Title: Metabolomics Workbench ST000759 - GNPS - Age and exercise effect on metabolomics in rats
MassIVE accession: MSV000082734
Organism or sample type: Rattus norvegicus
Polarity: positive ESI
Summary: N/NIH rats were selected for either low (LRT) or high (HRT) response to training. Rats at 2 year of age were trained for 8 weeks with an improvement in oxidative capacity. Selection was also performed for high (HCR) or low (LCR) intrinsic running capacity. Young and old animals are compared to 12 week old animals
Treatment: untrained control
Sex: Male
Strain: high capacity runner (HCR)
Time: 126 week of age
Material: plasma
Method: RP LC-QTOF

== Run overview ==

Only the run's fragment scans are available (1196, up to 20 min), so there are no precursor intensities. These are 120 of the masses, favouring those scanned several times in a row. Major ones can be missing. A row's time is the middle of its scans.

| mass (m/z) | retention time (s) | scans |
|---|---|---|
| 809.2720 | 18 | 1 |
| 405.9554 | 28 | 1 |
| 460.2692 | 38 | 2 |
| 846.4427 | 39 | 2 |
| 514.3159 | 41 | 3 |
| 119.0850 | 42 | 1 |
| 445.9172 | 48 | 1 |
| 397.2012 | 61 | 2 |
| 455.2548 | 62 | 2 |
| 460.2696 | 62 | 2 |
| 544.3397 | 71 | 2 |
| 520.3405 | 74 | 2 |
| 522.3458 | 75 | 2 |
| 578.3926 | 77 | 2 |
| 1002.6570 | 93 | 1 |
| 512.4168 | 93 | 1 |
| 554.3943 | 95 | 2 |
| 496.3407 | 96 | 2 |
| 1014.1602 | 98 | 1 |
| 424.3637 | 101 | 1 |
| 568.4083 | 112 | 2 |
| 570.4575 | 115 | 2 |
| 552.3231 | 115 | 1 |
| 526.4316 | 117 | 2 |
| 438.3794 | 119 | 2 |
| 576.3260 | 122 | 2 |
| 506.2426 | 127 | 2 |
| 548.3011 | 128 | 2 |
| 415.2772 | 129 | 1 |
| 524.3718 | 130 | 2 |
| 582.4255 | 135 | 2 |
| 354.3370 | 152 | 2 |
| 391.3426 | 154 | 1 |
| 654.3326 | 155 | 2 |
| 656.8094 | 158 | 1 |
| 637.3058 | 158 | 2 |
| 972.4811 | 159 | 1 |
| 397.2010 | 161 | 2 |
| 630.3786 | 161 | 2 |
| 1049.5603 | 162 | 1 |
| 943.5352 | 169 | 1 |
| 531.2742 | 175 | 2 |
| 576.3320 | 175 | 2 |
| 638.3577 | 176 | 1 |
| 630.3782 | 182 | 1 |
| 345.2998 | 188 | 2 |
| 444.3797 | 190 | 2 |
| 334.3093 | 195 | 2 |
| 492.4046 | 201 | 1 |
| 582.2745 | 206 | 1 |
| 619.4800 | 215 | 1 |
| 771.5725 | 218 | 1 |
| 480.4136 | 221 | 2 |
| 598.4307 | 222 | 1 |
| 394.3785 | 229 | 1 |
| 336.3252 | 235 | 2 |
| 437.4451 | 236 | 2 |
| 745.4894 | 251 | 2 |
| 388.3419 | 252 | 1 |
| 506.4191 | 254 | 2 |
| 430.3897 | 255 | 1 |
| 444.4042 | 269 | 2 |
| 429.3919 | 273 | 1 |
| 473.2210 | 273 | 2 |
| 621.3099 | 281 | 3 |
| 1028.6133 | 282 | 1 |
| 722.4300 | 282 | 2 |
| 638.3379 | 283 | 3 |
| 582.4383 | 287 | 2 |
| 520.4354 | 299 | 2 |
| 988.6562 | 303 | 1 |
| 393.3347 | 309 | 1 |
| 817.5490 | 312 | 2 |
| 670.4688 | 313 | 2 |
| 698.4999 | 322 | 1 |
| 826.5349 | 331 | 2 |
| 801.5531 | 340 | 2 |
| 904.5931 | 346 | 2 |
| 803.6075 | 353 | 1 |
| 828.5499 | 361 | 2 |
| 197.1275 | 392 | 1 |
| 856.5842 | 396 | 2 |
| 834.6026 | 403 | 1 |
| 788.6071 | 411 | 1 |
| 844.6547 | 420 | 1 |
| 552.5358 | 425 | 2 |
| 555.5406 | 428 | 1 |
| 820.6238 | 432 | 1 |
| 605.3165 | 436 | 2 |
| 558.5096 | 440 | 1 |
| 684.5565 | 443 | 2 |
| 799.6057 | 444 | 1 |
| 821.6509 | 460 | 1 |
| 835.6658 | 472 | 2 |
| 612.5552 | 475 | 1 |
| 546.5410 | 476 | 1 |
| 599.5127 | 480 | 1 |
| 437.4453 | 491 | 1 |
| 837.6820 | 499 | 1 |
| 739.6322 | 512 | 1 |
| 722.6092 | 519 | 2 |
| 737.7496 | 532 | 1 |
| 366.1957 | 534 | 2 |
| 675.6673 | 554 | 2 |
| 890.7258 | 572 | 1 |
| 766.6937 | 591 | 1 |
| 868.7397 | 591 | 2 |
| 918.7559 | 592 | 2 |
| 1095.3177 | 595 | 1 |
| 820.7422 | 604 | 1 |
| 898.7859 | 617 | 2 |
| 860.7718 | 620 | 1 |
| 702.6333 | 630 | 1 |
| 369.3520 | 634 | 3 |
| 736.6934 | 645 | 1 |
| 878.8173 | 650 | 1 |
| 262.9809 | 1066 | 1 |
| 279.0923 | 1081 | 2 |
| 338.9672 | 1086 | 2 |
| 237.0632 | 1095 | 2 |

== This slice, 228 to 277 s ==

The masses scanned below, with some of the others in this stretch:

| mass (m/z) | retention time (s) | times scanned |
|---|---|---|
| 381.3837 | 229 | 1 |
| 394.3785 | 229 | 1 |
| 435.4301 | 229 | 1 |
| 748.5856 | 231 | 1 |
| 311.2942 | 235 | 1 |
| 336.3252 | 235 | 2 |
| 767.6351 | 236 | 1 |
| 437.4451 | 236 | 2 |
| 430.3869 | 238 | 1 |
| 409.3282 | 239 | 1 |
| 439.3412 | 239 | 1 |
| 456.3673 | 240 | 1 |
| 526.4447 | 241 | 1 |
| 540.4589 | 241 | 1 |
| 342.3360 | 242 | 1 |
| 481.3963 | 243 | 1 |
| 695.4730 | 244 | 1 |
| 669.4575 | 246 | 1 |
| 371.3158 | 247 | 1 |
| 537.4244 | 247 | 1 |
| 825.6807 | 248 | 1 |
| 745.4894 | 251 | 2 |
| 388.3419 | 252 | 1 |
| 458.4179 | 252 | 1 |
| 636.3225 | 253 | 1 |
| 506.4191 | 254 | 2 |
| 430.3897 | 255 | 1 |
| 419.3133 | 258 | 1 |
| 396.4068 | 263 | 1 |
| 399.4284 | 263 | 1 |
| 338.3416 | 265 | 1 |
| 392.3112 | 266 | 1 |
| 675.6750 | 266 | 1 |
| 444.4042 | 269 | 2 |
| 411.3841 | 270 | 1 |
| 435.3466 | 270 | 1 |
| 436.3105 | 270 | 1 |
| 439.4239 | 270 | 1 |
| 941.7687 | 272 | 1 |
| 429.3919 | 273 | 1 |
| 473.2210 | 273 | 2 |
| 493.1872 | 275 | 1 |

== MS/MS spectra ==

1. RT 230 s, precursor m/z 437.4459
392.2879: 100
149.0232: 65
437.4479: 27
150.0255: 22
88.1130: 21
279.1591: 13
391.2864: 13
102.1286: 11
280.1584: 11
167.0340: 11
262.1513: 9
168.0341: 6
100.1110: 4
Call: Low-mass fragments fit 102.1286 C6H16N+, 88.1130 C5H14N+.

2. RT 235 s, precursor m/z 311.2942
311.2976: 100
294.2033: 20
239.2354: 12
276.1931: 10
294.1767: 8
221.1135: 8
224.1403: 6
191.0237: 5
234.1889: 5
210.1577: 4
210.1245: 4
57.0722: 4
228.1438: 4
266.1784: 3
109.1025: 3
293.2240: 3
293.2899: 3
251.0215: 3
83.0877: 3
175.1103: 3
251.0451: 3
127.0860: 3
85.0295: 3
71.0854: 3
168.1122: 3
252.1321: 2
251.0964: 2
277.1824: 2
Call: Low-mass fragments fit 85.0295 C4H5O2+, 71.0854 C5H11+.

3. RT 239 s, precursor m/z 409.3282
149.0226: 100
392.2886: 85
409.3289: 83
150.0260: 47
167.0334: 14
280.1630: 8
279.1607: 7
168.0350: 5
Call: Ion formula C23H46NaO4+; adduct and structure open. This ion alone may not settle the call.

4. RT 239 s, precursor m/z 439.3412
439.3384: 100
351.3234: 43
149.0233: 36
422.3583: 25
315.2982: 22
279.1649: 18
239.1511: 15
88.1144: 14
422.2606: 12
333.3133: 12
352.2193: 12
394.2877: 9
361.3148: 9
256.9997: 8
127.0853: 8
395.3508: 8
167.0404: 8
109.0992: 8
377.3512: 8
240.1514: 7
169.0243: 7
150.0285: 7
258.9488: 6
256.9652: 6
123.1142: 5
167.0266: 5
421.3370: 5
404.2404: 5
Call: Mass differences fit CO2 to 395.3508. Low-mass fragments fit 169.0243 C6H5N2O4+.

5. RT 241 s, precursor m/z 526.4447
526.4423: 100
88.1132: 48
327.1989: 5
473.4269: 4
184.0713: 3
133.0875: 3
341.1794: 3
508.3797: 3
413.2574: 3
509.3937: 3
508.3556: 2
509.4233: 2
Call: Low-mass fragments fit 88.1132 C5H14N+. Formula candidates: C31H60NO5+ 0.10.

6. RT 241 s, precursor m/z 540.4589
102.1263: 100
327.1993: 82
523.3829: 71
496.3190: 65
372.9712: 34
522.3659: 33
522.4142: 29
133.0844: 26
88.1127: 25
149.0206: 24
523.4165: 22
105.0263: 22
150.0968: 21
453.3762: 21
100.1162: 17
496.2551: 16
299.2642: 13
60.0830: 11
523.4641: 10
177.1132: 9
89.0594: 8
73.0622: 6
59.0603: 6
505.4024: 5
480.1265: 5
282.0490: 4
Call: Low-mass fragments fit 89.0594 C4H9O2+, 88.1127 C5H14N+, 59.0603 C2H7N2+.

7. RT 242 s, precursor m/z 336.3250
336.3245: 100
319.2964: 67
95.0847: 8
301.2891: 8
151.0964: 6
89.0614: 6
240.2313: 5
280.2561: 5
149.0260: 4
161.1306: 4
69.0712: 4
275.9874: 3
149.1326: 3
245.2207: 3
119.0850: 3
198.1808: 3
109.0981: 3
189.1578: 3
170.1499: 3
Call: Tentative composition C22H42NO+. A better scan would help confirm this.

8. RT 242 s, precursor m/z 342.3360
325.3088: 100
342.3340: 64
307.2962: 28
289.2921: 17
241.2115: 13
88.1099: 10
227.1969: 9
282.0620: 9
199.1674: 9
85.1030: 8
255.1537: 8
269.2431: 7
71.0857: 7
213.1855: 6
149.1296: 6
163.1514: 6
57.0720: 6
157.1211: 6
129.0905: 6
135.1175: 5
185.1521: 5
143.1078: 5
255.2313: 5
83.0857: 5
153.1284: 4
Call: Mass differences fit NH3 to 325.3088. Formula candidates: C21H44NO2+ 0.69. The first would be C21H43NO2 as [M+H]+. If C21H44NO2+: fragment formulas: 325.3088 C21H41O2+, 255.2313 C16H31O2+, 213.1855 C13H25O2+, 153.1284 C10H17O+, 143.1078 C8H15O2+, 135.1175 C10H15+, 129.0905 C7H13O2+, 83.0857 C6H11+, 71.0857 C5H11+.

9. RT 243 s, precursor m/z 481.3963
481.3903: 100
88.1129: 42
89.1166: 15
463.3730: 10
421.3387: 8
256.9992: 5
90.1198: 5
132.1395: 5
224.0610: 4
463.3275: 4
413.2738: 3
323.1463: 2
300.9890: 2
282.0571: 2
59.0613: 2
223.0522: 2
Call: Low-mass fragments fit 132.1395 C7H18NO+, 88.1129 C5H14N+, 59.0613 C2H7N2+.

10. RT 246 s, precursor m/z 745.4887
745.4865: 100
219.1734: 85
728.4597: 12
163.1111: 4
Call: Tentatively CC(C)(C)c1cc(Cn2c(=O)n(Cc3cc(C(C)(C)C)c(O)c(C(C)(C)C)c3)c(=O)n(Cc3cc(C(C)(C)C)c(O)c(C(C)(C)C)c3)c2=O)ccc1O (C44H61N3O6, [M+NH4]+). (p = 0.67). Likely class: Benzene and substituted derivatives.
Ranked candidates for C44H61N3O6 [M+NH4]+: CC(C)(C)c1cc(Cn2c(=O)n(Cc3cc(C(C)(C)C)c(O)c(C(C)(C)C)c3)c(=O)n(Cc3cc(C(C)(C)C)c(O)c(C(C)(C)C)c3)c2=O)ccc1O, p=0.67; not listed, p=0.33

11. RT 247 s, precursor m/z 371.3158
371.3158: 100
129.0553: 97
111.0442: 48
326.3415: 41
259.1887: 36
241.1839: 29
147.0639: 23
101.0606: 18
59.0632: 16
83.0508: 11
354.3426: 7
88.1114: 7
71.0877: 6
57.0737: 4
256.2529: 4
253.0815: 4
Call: Ion formula C22H43O4+; adduct and structure open. A better scan would help confirm this. (p = 0.93).
Assigned peaks: 371.3158 = C22H43O4+ precursor; 129.0553 = C6H9O3+; 111.0442 = C6H7O2+; 101.0606 = C5H9O2+

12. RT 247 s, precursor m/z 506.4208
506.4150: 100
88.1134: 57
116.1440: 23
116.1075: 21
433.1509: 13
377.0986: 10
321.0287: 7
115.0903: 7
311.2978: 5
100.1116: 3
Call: Low-mass fragments fit 116.1440 C7H18N+, 116.1075 C6H14NO+, 100.1116 C6H14N+.

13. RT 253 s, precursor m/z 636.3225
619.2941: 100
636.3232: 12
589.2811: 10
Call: Mass differences fit NH3 to 619.2941.

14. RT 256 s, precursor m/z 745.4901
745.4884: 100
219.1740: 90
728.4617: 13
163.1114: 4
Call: Tentatively CC(C)(C)c1cc(Cn2c(=O)n(Cc3cc(C(C)(C)C)c(O)c(C(C)(C)C)c3)c(=O)n(Cc3cc(C(C)(C)C)c(O)c(C(C)(C)C)c3)c2=O)ccc1O (C44H61N3O6, [M+NH4]+). (p = 0.67). Likely class: Benzene and substituted derivatives.
Assigned peaks: 745.4884 = C44H65N4O6+ precursor; 728.4617 = C44H62N3O6+ (NH3 lost); 219.1740 = C15H23O+; 163.1114 = C11H15O+
Ranked candidates for C44H61N3O6 [M+NH4]+: CC(C)(C)c1cc(Cn2c(=O)n(Cc3cc(C(C)(C)C)c(O)c(C(C)(C)C)c3)c(=O)n(Cc3cc(C(C)(C)C)c(O)c(C(C)(C)C)c3)c2=O)ccc1O, p=0.67; not listed, p=0.33

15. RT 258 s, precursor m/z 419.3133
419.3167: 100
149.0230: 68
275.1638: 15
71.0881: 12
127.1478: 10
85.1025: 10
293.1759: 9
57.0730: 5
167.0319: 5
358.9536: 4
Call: Tentative composition C26H43O4+. A better scan would help confirm this. (p = 0.59).
Assigned peaks: 419.3167 = C26H43O4+ precursor; 293.1759 = C17H25O4+ (C9H18 lost); 275.1638 = C17H23O3+ (C9H20O lost); 149.0230 = C8H5O3+; 127.1478 = C9H19+
Ranked candidates for C26H42O4 [M+H]+: Diisononyl phthalate, CC(C)CCCCCCOC(=O)c1ccccc1C(=O)OCCCCCCC(C)C, p=0.09; 2-(15-methylheptadecoxycarbonyl)benzoic acid, CCC(C)CCCCCCCCCCCCCCOC(=O)c1ccccc1C(=O)O, p=0.07; bis(4,6-dimethylheptyl) benzene-1,2-dicarboxylate, CC(C)CC(C)CCCOC(=O)c1ccccc1C(=O)OCCCC(C)CC(C)C, p=0.06; 2-(16-methylheptadecoxycarbonyl)benzoic acid, CC(C)CCCCCCCCCCCCCCCOC(=O)c1ccccc1C(=O)O, p=0.05; not listed, p=0.73

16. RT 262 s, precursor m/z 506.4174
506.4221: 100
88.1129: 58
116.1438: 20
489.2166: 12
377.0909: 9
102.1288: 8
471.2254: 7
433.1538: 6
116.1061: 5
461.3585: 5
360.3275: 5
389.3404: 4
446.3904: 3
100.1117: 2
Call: Low-mass fragments fit 116.1438 C7H18N+, 102.1288 C6H16N+, 88.1129 C5H14N+.

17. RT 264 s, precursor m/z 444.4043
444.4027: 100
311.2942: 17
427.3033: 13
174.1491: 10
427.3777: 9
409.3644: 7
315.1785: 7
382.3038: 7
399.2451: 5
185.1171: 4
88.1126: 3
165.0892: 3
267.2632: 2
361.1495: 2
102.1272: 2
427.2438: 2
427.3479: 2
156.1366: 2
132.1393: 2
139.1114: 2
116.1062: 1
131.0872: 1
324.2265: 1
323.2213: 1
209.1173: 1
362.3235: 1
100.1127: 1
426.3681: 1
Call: Tentative composition C26H54NO4+.

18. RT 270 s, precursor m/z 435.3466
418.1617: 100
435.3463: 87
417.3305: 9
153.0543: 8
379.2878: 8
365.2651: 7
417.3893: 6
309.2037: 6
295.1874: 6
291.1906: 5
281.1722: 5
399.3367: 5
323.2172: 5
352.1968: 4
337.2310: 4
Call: Tentative composition C27H47O4+. A better scan would help confirm this.

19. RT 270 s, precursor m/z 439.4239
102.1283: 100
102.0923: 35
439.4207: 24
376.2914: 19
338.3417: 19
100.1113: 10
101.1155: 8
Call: Low-mass fragments fit 102.1283 C6H16N+, 102.0923 C5H12NO+, 100.1113 C6H14N+. Formula candidates: C27H55N2O2+ 0.38.

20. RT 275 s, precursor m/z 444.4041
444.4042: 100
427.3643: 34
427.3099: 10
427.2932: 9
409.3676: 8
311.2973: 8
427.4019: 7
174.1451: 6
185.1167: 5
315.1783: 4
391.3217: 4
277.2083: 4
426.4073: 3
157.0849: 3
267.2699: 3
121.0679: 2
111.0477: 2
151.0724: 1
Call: Tentative composition C26H54NO4+.

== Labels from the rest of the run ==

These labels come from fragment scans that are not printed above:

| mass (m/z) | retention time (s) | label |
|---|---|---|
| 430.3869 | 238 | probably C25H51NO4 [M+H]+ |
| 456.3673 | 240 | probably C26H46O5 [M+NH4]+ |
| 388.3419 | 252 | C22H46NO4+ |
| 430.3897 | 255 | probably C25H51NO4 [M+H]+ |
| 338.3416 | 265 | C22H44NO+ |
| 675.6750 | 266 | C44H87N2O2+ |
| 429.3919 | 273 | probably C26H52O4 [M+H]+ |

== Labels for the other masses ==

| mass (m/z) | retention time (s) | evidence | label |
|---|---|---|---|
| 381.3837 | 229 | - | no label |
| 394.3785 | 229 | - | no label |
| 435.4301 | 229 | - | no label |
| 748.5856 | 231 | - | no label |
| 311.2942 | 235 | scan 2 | no label |
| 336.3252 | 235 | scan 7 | tentatively C22H42NO+ |
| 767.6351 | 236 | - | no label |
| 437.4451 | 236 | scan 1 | no label |
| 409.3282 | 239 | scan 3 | probably C23H46NaO4+ |
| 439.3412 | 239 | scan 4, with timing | probably [M+H]+ of the molecule that gives 456.3673 (C26H46O5) |
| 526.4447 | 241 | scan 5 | no label |
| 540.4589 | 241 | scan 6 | no label |
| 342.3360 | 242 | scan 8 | no label |
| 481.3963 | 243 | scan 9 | no label |
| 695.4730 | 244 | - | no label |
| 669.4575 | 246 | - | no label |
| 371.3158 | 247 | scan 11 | probably C22H43O4+ |
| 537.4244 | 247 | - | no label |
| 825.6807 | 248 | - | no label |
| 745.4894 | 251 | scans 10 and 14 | tentatively CC(C)(C)c1cc(Cn2c(=O)n(Cc3cc(C(C)(C)C)c(O)c(C(C)(C)C)c3)c(=O)n(Cc3cc(C(C)(C)C)c(O)c(C(C)(C)C)c3)c2=O)ccc1O, C44H61N3O6 [M+NH4]+, usually a lab contaminant |
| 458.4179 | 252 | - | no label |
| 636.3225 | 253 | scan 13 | no label |
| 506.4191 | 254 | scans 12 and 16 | no label |
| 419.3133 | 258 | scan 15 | tentatively C26H43O4+ |
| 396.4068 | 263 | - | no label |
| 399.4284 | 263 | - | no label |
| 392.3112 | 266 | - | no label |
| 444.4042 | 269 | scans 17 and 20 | tentatively C26H54NO4+ |
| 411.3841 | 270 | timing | probably [M+H-H2O]+ of the molecule that gives 429.3919 (C26H52O4) |
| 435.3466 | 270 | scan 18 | tentatively C27H47O4+ |
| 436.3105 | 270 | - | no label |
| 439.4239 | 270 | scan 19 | no label |
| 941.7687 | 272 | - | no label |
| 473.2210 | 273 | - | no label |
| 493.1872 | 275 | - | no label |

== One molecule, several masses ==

- At 240 s, 2 masses probably come from one molecule, C26H46O5: 456.3673 [M+NH4]+ and 439.3412 [M+H]+.
- At 273 s, 2 masses probably come from one molecule, C26H52O4: 429.3919 [M+H]+ and 411.3841 [M+H-H2O]+.